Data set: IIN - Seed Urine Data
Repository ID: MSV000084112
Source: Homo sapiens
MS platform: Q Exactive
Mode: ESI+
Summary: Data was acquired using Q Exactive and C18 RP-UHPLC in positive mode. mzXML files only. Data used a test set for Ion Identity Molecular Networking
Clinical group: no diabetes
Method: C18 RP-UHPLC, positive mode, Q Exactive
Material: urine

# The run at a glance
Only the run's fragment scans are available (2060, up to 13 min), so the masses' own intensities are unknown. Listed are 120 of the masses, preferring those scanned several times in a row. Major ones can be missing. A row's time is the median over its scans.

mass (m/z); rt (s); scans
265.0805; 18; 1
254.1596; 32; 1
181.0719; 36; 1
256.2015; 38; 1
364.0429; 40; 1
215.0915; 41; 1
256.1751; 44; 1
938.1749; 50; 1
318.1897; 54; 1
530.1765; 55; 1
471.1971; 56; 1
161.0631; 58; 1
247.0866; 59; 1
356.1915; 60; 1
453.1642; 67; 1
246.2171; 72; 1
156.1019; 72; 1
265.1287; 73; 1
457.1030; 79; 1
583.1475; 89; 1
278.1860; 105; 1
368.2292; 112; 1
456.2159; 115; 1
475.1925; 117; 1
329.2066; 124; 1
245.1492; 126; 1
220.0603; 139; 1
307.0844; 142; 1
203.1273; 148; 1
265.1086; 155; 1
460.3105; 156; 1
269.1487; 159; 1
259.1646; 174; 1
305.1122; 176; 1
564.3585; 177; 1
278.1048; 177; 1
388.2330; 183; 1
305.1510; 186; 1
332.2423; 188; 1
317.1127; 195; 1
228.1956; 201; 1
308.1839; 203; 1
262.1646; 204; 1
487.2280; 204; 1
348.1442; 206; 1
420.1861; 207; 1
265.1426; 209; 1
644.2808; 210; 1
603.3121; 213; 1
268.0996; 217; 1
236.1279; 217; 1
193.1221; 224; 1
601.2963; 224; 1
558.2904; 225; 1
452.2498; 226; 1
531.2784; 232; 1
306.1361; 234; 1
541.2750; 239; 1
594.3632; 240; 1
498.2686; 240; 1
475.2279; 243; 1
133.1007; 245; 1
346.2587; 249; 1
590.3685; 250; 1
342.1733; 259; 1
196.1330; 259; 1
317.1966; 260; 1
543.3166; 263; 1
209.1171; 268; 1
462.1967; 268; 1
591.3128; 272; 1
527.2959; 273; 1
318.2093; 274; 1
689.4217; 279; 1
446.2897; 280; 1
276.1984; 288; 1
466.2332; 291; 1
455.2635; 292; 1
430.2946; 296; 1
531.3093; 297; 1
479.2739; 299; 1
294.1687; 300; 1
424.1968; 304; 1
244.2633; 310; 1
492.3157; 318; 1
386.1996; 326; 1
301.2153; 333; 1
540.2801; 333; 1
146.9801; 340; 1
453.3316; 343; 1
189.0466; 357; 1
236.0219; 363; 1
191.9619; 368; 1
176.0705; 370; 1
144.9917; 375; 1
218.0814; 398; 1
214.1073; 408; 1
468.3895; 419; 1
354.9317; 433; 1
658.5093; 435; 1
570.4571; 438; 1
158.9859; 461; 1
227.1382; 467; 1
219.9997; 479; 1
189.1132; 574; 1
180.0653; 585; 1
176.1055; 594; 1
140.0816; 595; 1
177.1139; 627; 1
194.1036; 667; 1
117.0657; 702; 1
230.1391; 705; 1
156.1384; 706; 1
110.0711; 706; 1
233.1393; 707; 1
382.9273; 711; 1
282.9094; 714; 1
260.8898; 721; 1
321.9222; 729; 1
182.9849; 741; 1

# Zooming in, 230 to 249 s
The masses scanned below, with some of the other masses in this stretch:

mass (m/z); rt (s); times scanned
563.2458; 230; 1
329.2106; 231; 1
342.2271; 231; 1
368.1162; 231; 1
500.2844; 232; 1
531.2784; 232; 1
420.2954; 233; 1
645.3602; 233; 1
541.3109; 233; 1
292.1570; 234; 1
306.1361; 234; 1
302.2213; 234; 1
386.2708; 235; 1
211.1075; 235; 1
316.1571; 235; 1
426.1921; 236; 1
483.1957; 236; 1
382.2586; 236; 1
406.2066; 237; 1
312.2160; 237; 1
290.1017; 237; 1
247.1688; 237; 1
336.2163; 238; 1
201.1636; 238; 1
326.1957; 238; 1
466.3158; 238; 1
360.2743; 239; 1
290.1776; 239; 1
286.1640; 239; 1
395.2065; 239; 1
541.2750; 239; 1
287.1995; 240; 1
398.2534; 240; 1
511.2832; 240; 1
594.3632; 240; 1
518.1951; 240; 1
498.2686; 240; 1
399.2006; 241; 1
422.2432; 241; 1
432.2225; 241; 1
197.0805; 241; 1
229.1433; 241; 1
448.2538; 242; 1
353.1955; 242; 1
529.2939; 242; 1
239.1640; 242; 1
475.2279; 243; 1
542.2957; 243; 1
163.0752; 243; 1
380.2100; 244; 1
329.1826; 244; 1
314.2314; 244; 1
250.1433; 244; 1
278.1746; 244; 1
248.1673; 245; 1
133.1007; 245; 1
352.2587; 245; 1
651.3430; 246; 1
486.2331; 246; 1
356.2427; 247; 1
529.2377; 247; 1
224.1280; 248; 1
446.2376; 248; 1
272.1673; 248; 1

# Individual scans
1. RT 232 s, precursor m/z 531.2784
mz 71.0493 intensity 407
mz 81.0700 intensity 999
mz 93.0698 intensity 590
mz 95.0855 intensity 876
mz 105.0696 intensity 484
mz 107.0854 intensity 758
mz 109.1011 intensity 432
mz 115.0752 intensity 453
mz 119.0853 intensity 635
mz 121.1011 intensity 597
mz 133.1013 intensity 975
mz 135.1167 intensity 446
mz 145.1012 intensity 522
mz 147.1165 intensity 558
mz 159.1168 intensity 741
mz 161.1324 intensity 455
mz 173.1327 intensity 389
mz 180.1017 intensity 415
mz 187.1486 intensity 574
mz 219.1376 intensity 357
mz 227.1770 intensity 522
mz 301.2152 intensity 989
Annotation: Best ion formula, uncertain: C26H43O11+. (p = 0.78).
Peak assignments: 71.0493 C4H7O+ | 81.0700 C6H9+ | 93.0698 C7H9+ | 95.0855 C7H11+ | 105.0696 C8H9+ | 107.0854 C8H11+ | 109.1011 C8H13+ | 115.0752 C6H11O2+ | 119.0853 C9H11+ | 121.1011 C9H13+ | 133.1013 C10H13+ | 135.1167 C10H15+ | 145.1012 C11H13+ | 147.1165 C11H15+ | 159.1168 C12H15+ | 161.1324 C12H17+ | 173.1327 C13H17+ | 187.1486 C14H19+ | 219.1376 C14H19O2+ | 301.2152 C20H29O2+

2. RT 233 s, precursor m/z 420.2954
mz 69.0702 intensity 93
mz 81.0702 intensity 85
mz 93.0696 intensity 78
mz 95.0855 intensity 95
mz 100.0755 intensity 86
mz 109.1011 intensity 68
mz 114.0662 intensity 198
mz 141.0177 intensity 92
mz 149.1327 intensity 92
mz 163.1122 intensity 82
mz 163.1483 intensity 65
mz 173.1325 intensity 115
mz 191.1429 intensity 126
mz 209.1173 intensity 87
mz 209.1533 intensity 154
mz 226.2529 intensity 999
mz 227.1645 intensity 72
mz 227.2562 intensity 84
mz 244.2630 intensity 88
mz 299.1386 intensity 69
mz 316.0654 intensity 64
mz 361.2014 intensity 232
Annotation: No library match. Ranked ion formulas (unconfirmed): C21H42NO7+ 0.50. Assuming C21H42NO7+: assigned ions: 244.2630 C15H34NO+, 227.1645 C13H23O3+, 226.2529 C15H32N+, 209.1533 C13H21O2+, 209.1173 C12H17O3+, 191.1429 C13H19O+, 173.1325 C13H17+, 163.1483 C12H19+, 163.1122 C11H15O+, 149.1327 C11H17+, 141.0177 C6H5O4+, 109.1011 C8H13+, 95.0855 C7H11+, 93.0696 C7H9+, 81.0702 C6H9+, 69.0702 C5H9+.

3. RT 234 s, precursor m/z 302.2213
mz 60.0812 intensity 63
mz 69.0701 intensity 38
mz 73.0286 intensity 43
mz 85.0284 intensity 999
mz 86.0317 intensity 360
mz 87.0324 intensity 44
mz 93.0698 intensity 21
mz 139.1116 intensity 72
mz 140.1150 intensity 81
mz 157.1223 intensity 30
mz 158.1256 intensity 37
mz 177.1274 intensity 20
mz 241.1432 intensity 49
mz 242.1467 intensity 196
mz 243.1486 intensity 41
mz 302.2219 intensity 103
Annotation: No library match. Formula: undetermined. Fragments with one fitting formula: 139.1116 C9H15O+, 85.0284 C4H5O2+, 60.0812 C3H10N+.

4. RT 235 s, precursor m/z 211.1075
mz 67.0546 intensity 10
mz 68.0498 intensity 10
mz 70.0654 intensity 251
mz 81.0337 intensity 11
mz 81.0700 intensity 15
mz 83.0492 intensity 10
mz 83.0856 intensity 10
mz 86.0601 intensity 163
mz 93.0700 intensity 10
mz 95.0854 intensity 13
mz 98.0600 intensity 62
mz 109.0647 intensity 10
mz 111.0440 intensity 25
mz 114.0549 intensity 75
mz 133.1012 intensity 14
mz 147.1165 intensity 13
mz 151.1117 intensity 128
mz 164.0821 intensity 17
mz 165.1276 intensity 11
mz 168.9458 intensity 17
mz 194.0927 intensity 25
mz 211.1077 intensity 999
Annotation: Likely formula C10H14N2O3 ([M+H]+, ion C10H15N2O3+). (p = 0.98). Likely class: Carboxylic acids and derivatives.
Chance of each structure for C10H14N2O3 [M+H]+: Cyclic-Pro-hyp, O=C1C2CC(O)CN2C(=O)C2CCCN12: 43% | other: 57%
Peak assignments: 70.0654 C4H8N+ | 81.0337 C5H5O+ | 81.0700 C6H9+ | 83.0492 C5H7O+ | 86.0601 C4H8NO+ | 93.0700 C7H9+ | 95.0854 C7H11+ | 98.0600 C5H8NO+ | 111.0440 C6H7O2+ | 114.0549 C5H8NO2+ loss of C5H7NO | 211.1077 C10H15N2O3+ (precursor)

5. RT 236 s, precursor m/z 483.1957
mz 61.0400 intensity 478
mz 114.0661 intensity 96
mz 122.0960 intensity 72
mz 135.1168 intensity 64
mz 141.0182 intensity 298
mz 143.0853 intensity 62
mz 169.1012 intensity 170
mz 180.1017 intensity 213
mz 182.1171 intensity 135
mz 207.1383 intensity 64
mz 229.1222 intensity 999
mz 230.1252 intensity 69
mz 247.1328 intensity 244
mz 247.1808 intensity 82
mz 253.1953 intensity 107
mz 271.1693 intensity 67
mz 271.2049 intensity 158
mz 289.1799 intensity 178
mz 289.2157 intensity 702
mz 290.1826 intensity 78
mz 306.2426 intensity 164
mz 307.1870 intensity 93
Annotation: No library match. Ranked ion formulas (unconfirmed): C22H31N2O10+ 0.14. Fragments with one fitting formula: 169.1012 C13H13+, 143.0853 C11H11+, 135.1168 C10H15+, 122.0960 C8H12N+, 114.0661 C4H8N3O+.

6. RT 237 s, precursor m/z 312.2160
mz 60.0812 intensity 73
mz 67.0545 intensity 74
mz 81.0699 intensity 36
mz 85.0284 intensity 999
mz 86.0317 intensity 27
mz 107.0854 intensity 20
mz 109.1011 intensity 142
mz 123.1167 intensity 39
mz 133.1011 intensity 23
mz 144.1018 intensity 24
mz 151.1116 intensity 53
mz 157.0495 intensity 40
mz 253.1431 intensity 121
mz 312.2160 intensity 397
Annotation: Fragments are those of a acylcarnitine. Mass fits CAR 10:2, C17H29NO4, as [M+H]+.
Peak assignments: 60.0812 C3H10N+ | 67.0545 C5H7+ | 85.0284 C4H5O2+ | 109.1011 C8H13+ | 151.1116 C10H15O+ | 253.1431 C14H21O4+ loss of C3H9N | 312.2160 C17H30NO4+ (precursor)

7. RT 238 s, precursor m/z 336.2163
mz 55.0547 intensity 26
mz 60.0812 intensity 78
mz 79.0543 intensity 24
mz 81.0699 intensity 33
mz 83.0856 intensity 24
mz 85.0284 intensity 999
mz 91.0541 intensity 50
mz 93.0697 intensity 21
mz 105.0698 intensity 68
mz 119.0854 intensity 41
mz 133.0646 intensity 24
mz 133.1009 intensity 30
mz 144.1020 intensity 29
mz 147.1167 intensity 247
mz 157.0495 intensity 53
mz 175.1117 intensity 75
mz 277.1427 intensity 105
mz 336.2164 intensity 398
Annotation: Ion formula C19H30NO4+; adduct and structure open. (p = 1.00). Likely class: Fatty Acyls.
Peak assignments: 60.0812 C3H10N+ | 85.0284 C4H5O2+ | 91.0541 C7H7+ | 105.0698 C8H9+ | 119.0854 C9H11+ | 147.1167 C11H15+ | 157.0495 C7H9O4+ | 175.1117 C12H15O+ | 277.1427 C16H21O4+ loss of C3H9N | 336.2164 C19H30NO4+ (precursor)

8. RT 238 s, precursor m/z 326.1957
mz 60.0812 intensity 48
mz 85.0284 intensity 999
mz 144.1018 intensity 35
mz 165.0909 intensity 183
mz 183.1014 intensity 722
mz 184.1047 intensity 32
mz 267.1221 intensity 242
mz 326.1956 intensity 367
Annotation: [M+H]+ of CAR 10:3;O, C17H27NO5 (rule-based lipid annotation).
Peak assignments: 60.0812 C3H10N+ | 85.0284 C4H5O2+ | 165.0909 C10H13O2+ | 183.1014 C10H15O3+ | 267.1221 C14H19O5+ loss of C3H9N | 326.1956 C17H28NO5+ (precursor)

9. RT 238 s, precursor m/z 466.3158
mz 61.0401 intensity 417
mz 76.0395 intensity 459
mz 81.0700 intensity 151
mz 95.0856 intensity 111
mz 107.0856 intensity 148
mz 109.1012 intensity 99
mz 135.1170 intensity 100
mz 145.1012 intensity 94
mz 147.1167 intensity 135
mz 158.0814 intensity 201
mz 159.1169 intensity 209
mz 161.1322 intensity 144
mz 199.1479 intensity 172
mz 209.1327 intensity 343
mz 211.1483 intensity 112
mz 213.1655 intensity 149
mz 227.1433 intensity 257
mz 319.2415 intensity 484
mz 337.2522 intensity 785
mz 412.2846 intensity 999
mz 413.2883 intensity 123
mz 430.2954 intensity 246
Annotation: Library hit: glycocholic acid; C26H43NO6; [M+H]+; CC(CCC(=O)NCC(=O)O)C1CCC2C3C(O)CC4CC(O)CCC4(C)C3CC(O)C12C. (Steroids and steroid derivatives).
Peak assignments: 76.0395 C2H6NO2+ | 81.0700 C6H9+ | 95.0856 C7H11+ | 107.0856 C8H11+ | 109.1012 C8H13+ | 135.1170 C10H15+ | 145.1012 C11H13+ | 147.1167 C11H15+ | 158.0814 C7H12NO3+ | 159.1169 C12H15+ | 161.1322 C12H17+ | 199.1479 C15H19+ | 209.1327 C16H17+ | 211.1483 C16H19+ | 227.1433 C16H19O+ | 319.2415 C24H31+ | 337.2522 C24H33O+ | 412.2846 C26H38NO3+ loss of 3 H2O | 430.2954 C26H40NO4+ loss of 2 H2O

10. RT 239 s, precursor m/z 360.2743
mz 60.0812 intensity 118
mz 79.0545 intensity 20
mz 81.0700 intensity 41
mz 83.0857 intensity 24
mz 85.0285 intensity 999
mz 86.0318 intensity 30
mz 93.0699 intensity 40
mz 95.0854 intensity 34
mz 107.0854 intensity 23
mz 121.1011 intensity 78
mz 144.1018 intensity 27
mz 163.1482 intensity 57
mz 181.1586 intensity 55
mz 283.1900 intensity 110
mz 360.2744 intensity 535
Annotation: Level 3: CAR 12:0;O | C19H37NO5 | [M+H]+. Only the carbons, unsaturation and extra oxygens of the chain are known.
Peak assignments: 60.0812 C3H10N+ | 81.0700 C6H9+ | 85.0285 C4H5O2+ | 121.1011 C9H13+ | 163.1482 C12H19+ | 181.1586 C12H21O+ | 283.1900 C16H27O4+ | 360.2744 C19H38NO5+ (precursor)

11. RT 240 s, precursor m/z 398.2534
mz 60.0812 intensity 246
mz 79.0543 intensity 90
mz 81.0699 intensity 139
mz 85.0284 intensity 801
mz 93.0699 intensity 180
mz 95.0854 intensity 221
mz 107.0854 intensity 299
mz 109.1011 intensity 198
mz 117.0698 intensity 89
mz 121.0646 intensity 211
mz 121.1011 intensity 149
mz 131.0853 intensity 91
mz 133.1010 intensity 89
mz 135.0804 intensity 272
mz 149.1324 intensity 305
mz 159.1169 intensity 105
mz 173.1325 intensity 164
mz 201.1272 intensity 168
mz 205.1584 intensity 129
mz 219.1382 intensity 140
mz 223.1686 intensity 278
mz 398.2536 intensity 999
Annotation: Fragments are those of a acylcarnitine. Mass fits CAR 14:3;O2, C21H35NO6, as [M+H]+. The places of the oxygens and of any double bond are not determined.
Peak assignments: 60.0812 C3H10N+ | 79.0543 C6H7+ | 81.0699 C6H9+ | 85.0284 C4H5O2+ | 93.0699 C7H9+ | 95.0854 C7H11+ | 107.0854 C8H11+ | 109.1011 C8H13+ | 117.0698 C9H9+ | 121.0646 C8H9O+ | 121.1011 C9H13+ | 131.0853 C10H11+ | 133.1010 C10H13+ | 135.0804 C9H11O+ | 149.1324 C11H17+ | 159.1169 C12H15+ | 173.1325 C13H17+ | 201.1272 C14H17O+ | 205.1584 C14H21O+ | 219.1382 C14H19O2+ | 223.1686 C14H23O2+ | 398.2536 C21H36NO6+ (precursor)

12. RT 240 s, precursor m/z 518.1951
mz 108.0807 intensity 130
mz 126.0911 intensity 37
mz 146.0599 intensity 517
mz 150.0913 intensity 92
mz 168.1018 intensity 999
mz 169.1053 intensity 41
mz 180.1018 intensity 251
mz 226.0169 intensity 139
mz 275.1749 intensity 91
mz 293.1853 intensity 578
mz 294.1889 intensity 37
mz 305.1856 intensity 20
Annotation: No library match. Ranked ion formulas (unconfirmed): C25H32N3O7S+ 0.23. Fragments with one fitting formula: 150.0913 C9H12NO+, 108.0807 C7H10N+.

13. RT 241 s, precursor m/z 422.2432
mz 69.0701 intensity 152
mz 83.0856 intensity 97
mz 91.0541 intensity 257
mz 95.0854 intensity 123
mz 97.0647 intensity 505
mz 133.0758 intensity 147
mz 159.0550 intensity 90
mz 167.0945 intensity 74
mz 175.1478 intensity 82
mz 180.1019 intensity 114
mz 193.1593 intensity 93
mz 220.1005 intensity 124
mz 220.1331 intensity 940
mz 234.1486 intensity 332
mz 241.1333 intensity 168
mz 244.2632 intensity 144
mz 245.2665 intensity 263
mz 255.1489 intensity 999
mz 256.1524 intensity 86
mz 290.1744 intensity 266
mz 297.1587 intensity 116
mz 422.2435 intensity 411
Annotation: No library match. Ranked ion formulas (unconfirmed): C25H32N3O3+ 0.62. The first would be C25H31N3O3 as [M+H]+. Assuming C25H32N3O3+: peaks explained: 297.1587 C18H21N2O2+, 290.1744 C17H24NO3+, 255.1489 C16H19N2O+, 241.1333 C15H17N2O+, 234.1486 C14H20NO2+, 220.1331 C13H18NO2+, 193.1593 C13H21O+, 180.1019 C10H14NO2+, 175.1478 C13H19+, 159.0550 C9H7N2O+, 133.0758 C8H9N2+, 97.0647 C6H9O+, 95.0854 C7H11+, 91.0541 C7H7+, 83.0856 C6H11+, 69.0701 C5H9+.

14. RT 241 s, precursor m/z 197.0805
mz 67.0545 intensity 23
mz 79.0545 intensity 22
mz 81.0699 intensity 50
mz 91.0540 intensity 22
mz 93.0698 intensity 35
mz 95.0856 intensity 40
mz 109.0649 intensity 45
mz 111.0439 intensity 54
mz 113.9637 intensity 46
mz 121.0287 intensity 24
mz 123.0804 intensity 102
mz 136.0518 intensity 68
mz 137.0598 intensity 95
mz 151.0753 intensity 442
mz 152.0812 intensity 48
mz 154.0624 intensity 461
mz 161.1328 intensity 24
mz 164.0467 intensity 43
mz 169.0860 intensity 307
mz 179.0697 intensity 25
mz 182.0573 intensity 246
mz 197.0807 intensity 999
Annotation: Ion formula C10H13O4+; adduct and structure open. (p = 1.00).
Peak assignments: 67.0545 C5H7+ | 79.0545 C6H7+ | 81.0699 C6H9+ | 91.0540 C7H7+ | 93.0698 C7H9+ | 95.0856 C7H11+ | 109.0649 C7H9O+ loss of C3H4O3 | 111.0439 C6H7O2+ loss of C4H6O2 | 121.0287 C7H5O2+ loss of C3H8O2 | 123.0804 C8H11O+ loss of C2H2O3 | 136.0518 C8H8O2+• | 137.0598 C8H9O2+ loss of C2H4O2 | 151.0753 C9H11O2+ loss of CH2O2 | 154.0624 C8H10O3+• | 169.0860 C9H13O3+ loss of CO | 179.0697 C10H11O3+ loss of H2O | 182.0573 C9H10O4+• | 197.0807 C10H13O4+ (precursor)

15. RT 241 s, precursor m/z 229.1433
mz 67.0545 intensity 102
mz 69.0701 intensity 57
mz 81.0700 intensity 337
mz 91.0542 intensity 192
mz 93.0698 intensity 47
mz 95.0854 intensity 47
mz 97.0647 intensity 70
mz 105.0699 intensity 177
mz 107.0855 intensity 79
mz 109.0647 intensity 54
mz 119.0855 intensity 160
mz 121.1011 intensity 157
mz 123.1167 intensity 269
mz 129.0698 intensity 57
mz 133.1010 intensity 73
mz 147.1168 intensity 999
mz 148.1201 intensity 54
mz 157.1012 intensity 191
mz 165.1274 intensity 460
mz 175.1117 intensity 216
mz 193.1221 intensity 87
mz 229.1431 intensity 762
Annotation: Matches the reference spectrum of FA 12:2;O2: C12H20O4, ion [M+H]+.
Peak assignments: 67.0545 C5H7+ | 69.0701 C5H9+ | 81.0700 C6H9+ | 91.0542 C7H7+ | 93.0698 C7H9+ | 95.0854 C7H11+ | 97.0647 C6H9O+ | 105.0699 C8H9+ | 107.0855 C8H11+ | 109.0647 C7H9O+ | 119.0855 C9H11+ | 121.1011 C9H13+ | 123.1167 C9H15+ | 129.0698 C10H9+ | 133.1010 C10H13+ | 147.1168 C11H15+ | 157.1012 C12H13+ | 165.1274 C11H17O+ loss of CH2O2 + H2O | 175.1117 C12H15O+ loss of 3 H2O | 193.1221 C12H17O2+ loss of 2 H2O | 229.1431 C12H21O4+ (precursor)

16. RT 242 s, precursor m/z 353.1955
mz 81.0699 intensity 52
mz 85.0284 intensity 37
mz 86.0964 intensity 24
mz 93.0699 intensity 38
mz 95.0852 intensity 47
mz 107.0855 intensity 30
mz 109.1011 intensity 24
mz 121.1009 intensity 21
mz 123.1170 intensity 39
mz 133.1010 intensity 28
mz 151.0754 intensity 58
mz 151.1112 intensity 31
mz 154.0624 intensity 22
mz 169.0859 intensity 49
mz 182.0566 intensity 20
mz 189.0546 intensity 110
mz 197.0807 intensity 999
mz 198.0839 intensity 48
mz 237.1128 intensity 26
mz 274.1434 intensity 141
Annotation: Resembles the [M+H]+ spectrum of 5'-Carboxy-alpha-chromanol (Cc1c(C)c2c(c(C)c1O)CCC(C)(CCCC(C)C(=O)O)O2, m/z 321.2060); the precursor differs by +O2. Likely C19H28O6, observed as [M+H]+. Likely change: two more oxygens. The formula is firmer than the structure.
Peak assignments: 81.0699 C6H9+ | 93.0699 C7H9+ | 95.0852 C7H11+ | 107.0855 C8H11+ | 109.1011 C8H13+ | 121.1009 C9H13+ | 123.1170 C9H15+ | 133.1010 C10H13+ | 151.0754 C9H11O2+ | 151.1112 C10H15O+ | 169.0859 C9H13O3+ | 197.0807 C10H13O4+

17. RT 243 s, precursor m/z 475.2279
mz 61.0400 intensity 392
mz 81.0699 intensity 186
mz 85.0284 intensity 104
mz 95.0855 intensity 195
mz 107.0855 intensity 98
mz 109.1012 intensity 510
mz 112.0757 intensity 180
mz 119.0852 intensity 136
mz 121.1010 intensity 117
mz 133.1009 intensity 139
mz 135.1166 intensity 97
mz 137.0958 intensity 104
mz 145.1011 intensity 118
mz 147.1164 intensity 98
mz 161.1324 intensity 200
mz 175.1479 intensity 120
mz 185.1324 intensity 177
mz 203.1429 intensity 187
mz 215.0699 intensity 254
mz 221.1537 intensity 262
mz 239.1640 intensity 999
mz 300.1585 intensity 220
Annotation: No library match. Ranked ion formulas (unconfirmed): C21H35N2O10+ 0.63. Assuming C21H35N2O10+: assigned product ions: 300.1585 C18H22NO3+, 239.1640 C14H23O3+, 221.1537 C14H21O2+, 215.0699 C13H11O3+, 203.1429 C14H19O+, 185.1324 C14H17+, 175.1479 C13H19+, 161.1324 C12H17+, 147.1164 C11H15+, 145.1011 C11H13+, 137.0958 C9H13O+, 135.1166 C10H15+, 133.1009 C10H13+, 121.1010 C9H13+, 119.0852 C9H11+, 112.0757 C6H10NO+, 109.1012 C8H13+, 107.0855 C8H11+, 95.0855 C7H11+, 85.0284 C4H5O2+, 81.0699 C6H9+.

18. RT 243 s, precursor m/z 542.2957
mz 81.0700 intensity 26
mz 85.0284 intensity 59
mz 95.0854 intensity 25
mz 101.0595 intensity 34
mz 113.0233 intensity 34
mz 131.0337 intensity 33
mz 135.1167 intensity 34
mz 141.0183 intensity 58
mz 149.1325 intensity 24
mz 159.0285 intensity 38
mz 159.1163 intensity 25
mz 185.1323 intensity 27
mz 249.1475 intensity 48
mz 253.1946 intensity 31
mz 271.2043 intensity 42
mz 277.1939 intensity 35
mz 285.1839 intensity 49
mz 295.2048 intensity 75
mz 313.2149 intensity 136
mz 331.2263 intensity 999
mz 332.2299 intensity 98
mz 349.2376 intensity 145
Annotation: Likely formula C27H40O10 ([M+NH4]+, ion C27H44NO10+). (p = 0.93).
Chance of each structure for C27H40O10 [M+NH4]+: CC12CC(=O)C3C(CCC4CC(O)CCC43C)C1CCC2C(=O)COC1OC(C(=O)O)C(O)C(O)C1O: 7% | CC12CC(=O)C3C(CCC4CC(OC5OC(C(=O)O)C(O)C(O)C5O)CCC43C)C1CCC2C(=O)CO: 6% | other: 87%
Peak assignments: 85.0284 C4H5O2+ | 141.0183 C6H5O4+ | 249.1475 C15H21O3+ | 271.2043 C19H27O+ | 285.1839 C19H25O2+ | 295.2048 C21H27O+ | 313.2149 C21H29O2+ | 331.2263 C21H31O3+ | 349.2376 C21H33O4+

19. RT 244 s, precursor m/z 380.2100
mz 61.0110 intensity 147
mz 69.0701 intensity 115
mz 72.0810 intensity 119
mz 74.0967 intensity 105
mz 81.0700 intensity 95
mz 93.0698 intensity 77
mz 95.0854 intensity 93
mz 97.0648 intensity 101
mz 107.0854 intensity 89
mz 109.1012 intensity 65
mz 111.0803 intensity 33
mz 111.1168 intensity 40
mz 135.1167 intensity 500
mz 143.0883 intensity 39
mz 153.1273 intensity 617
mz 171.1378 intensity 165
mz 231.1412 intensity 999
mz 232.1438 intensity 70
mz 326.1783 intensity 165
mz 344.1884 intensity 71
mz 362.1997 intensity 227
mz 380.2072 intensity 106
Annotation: Best ion formula, uncertain: C17H34NO6S+. (p = 0.58).
Peak assignments: 61.0110 C2H5S+ | 69.0701 C5H9+ | 72.0810 C4H10N+ | 74.0967 C4H12N+ | 81.0700 C6H9+ | 93.0698 C7H9+ | 95.0854 C7H11+ | 97.0648 C6H9O+ | 107.0854 C8H11+ | 109.1012 C8H13+ | 135.1167 C10H15+ | 153.1273 C10H17O+ | 171.1378 C10H19O2+ | 231.1412 C12H23O2S+ | 326.1783 C17H28NO3S+ loss of 3 H2O | 344.1884 C17H30NO4S+ loss of 2 H2O | 362.1997 C17H32NO5S+ loss of H2O | 380.2072 C17H34NO6S+ (precursor)

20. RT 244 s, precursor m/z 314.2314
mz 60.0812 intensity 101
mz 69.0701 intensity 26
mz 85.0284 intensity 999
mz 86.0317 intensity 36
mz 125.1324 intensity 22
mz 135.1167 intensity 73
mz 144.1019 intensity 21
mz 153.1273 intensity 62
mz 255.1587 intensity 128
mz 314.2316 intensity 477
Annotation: [M]+ of CAR 10:1, C17H32NO4; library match, given at the level the spectrum supports.
Peak assignments: 60.0812 C3H10N+ | 85.0284 C4H5O2+ | 135.1167 C10H15+ | 153.1273 C10H17O+ | 255.1587 C14H23O4+ loss of C3H9N | 314.2316 C17H32NO4+ (precursor)

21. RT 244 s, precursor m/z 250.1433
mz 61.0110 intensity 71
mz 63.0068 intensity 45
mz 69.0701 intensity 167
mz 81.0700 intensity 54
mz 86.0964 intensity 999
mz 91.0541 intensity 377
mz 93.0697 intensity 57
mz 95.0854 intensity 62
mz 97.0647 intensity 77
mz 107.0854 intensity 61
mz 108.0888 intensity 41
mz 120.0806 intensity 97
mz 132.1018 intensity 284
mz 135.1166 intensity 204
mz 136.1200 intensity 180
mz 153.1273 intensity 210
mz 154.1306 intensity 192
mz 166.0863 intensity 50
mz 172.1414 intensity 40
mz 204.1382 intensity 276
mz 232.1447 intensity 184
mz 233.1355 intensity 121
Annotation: Ion formula C14H20NO3+; adduct and structure open. (p = 1.00). Likely class: Carboxylic acids and derivatives.
Peak assignments: 63.0068 CH3O3+ | 69.0701 C5H9+ | 81.0700 C6H9+ | 86.0964 C5H12N+ | 91.0541 C7H7+ | 93.0697 C7H9+ | 95.0854 C7H11+ | 97.0647 C6H9O+ | 107.0854 C8H11+ | 120.0806 C8H10N+ | 132.1018 C6H14NO2+ | 135.1166 C10H15+ | 153.1273 C10H17O+ loss of C4H3NO2 | 166.0863 C9H12NO2+ loss of C5H8O | 204.1382 C13H18NO+ loss of CH2O2

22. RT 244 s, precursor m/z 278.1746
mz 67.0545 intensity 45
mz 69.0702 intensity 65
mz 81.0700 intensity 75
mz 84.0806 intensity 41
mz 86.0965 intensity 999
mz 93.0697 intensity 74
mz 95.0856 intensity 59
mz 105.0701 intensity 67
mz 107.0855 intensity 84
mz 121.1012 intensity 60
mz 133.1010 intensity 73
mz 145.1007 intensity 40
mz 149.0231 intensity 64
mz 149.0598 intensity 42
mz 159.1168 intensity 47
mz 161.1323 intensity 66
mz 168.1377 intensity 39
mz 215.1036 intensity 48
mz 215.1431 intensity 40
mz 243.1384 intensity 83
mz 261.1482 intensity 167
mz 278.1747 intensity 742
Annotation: Ion formula C16H24NO3+; adduct and structure open. (p = 1.00).
Peak assignments: 67.0545 C5H7+ | 69.0702 C5H9+ | 81.0700 C6H9+ | 84.0806 C5H10N+ | 86.0965 C5H12N+ | 93.0697 C7H9+ | 95.0856 C7H11+ | 105.0701 C8H9+ | 107.0855 C8H11+ | 121.1012 C9H13+ | 133.1010 C10H13+ | 149.0231 C8H5O3+ | 149.0598 C9H9O2+ | 159.1168 C12H15+ | 161.1323 C12H17+ | 243.1384 C16H19O2+ loss of H2O + NH3 | 261.1482 C16H21O3+ loss of NH3 | 278.1747 C16H24NO3+ (precursor)

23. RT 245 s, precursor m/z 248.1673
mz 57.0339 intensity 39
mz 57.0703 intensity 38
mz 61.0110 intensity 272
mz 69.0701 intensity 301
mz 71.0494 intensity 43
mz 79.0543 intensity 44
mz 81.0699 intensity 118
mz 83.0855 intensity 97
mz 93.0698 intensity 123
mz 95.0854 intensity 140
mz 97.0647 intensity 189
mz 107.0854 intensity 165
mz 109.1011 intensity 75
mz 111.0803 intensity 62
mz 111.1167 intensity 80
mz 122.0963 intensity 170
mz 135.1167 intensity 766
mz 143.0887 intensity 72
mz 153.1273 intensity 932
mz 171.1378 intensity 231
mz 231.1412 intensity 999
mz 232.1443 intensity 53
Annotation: Ion formula C12H26NO2S+; adduct and structure open. (p = 0.98).
Peak assignments: 61.0110 C2H5S+ | 69.0701 C5H9+ | 71.0494 C4H7O+ | 79.0543 C6H7+ | 81.0699 C6H9+ | 83.0855 C6H11+ | 93.0698 C7H9+ | 95.0854 C7H11+ | 97.0647 C6H9O+ | 107.0854 C8H11+ | 109.1011 C8H13+ | 111.0803 C7H11O+ | 111.1167 C8H15+ | 122.0963 C8H12N+ | 135.1167 C10H15+ | 143.0887 C8H15S+ | 153.1273 C10H17O+ | 171.1378 C10H19O2+ loss of C2H7NS | 231.1412 C12H23O2S+ loss of NH3

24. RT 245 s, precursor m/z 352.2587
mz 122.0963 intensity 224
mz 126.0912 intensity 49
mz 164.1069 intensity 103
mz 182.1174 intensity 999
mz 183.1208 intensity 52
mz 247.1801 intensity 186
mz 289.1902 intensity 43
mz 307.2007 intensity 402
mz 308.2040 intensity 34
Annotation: Best ion formula, uncertain: C19H34N3O3+. (p = 0.82).
Peak assignments: 122.0963 C8H12N+ | 126.0912 C7H12NO+ | 164.1069 C10H14NO+ | 182.1174 C10H16NO2+ | 247.1801 C15H23N2O+ | 289.1902 C17H25N2O2+ | 307.2007 C17H27N2O3+ loss of C2H7N

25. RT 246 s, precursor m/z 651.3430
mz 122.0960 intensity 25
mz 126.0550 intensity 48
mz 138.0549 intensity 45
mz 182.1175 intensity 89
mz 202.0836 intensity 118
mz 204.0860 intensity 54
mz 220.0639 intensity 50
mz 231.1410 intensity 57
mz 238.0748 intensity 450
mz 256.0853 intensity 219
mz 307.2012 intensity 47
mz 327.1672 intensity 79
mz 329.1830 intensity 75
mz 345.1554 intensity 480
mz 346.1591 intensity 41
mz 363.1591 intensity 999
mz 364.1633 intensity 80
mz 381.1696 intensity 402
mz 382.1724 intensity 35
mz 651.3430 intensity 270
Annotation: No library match. Ranked ion formulas (unconfirmed): C30H56N2O9PS+ 0.24.

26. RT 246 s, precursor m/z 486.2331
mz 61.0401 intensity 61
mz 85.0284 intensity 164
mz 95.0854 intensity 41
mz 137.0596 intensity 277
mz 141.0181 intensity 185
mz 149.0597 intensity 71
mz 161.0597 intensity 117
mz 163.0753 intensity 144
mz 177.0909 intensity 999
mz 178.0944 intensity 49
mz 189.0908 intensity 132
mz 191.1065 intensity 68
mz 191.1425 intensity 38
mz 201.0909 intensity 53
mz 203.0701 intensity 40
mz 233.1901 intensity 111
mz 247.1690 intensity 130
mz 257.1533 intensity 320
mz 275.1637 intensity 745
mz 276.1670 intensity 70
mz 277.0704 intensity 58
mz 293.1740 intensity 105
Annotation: Likely formula C23H32O10 ([M+NH4]+, ion C23H36NO10+). (p = 0.98).
Peak assignments: 85.0284 C4H5O2+ | 95.0854 C7H11+ | 137.0596 C8H9O2+ | 141.0181 C6H5O4+ | 149.0597 C9H9O2+ | 161.0597 C10H9O2+ | 163.0753 C10H11O2+ | 177.0909 C11H13O2+ | 189.0908 C12H13O2+ | 191.1065 C12H15O2+ | 201.0909 C13H13O2+ | 203.0701 C12H11O3+ | 233.1901 C16H25O+ | 247.1690 C16H23O2+ | 257.1533 C17H21O2+ | 275.1637 C17H23O3+ | 293.1740 C17H25O4+

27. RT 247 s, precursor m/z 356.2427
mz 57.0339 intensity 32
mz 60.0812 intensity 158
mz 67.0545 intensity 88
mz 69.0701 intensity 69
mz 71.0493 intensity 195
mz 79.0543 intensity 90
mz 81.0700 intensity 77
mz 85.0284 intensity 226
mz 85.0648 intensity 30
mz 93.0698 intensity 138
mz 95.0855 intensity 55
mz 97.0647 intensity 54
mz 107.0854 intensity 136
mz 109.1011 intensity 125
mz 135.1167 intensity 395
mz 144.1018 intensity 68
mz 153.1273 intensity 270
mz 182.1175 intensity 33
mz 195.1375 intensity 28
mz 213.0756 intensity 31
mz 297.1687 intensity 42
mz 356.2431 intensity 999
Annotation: Level 3: CAR 12:2;O | C19H33NO5 | [M+H]+.
Peak assignments: 57.0339 C3H5O+ | 60.0812 C3H10N+ | 67.0545 C5H7+ | 69.0701 C5H9+ | 71.0493 C4H7O+ | 79.0543 C6H7+ | 81.0700 C6H9+ | 85.0284 C4H5O2+ | 85.0648 C5H9O+ | 93.0698 C7H9+ | 95.0855 C7H11+ | 97.0647 C6H9O+ | 107.0854 C8H11+ | 109.1011 C8H13+ | 135.1167 C10H15+ | 144.1018 C7H14NO2+ | 153.1273 C10H17O+ | 182.1175 C10H16NO2+ | 195.1375 C12H19O2+ | 213.0756 C10H13O5+ | 297.1687 C16H25O5+ loss of C3H9N | 356.2431 C19H34NO5+ (precursor)

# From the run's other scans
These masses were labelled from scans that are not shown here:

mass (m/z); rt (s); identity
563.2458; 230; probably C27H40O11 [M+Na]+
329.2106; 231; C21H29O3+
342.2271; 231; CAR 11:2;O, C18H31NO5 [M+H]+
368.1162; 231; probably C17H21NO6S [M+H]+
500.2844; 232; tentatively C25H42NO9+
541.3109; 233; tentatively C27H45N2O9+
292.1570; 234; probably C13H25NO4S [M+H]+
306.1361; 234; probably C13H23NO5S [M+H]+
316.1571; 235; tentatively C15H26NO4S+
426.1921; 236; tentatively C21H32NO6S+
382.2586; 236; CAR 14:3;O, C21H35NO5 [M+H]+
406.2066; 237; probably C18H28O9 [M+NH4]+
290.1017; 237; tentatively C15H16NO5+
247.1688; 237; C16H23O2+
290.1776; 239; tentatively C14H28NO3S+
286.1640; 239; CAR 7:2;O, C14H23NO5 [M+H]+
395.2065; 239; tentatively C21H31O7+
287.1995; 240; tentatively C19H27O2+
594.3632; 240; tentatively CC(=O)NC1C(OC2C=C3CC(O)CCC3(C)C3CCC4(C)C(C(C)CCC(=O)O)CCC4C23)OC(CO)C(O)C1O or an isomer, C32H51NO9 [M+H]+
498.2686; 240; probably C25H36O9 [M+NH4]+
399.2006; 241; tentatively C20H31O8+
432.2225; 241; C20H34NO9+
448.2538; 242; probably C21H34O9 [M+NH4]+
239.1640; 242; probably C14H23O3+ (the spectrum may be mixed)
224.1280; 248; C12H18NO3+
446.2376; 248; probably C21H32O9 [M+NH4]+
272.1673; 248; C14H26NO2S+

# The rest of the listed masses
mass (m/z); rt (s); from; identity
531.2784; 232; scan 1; tentatively C26H43O11+
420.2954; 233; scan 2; no label
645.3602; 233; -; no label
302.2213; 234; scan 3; no label
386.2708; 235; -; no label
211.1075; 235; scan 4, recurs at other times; probably C10H14N2O3 [M+H]+ (perhaps background, or a peak's tail)
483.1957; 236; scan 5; no label
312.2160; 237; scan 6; CAR 10:2, C17H29NO4 [M+H]+
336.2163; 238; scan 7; C19H30NO4+
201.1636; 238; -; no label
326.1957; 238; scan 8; CAR 10:3;O, C17H27NO5 [M+H]+
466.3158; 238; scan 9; putatively glycocholic acid, C26H43NO6 [M+H]+
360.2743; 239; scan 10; CAR 12:0;O, C19H37NO5 [M+H]+
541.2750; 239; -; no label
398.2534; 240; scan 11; CAR 14:3;O2, C21H35NO6 [M+H]+
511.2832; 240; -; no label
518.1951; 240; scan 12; no label
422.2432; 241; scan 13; no label
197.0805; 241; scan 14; C10H13O4+
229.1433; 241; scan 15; putatively FA 12:2;O2, C12H20O4 [M+H]+
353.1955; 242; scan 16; probably C19H28O6 [M+H]+
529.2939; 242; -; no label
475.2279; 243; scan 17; no label
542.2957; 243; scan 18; probably C27H40O10 [M+NH4]+
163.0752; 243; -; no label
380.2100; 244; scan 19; tentatively C17H34NO6S+
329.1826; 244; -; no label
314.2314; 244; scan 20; putatively CAR 10:1, C17H32NO4 [M]+
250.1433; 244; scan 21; C14H20NO3+
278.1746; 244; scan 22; C16H24NO3+
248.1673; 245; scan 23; C12H26NO2S+
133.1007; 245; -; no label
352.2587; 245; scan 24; tentatively C19H34N3O3+
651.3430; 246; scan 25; no label
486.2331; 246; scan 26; probably C23H32O10 [M+NH4]+
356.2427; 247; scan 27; CAR 12:2;O, C19H33NO5 [M+H]+
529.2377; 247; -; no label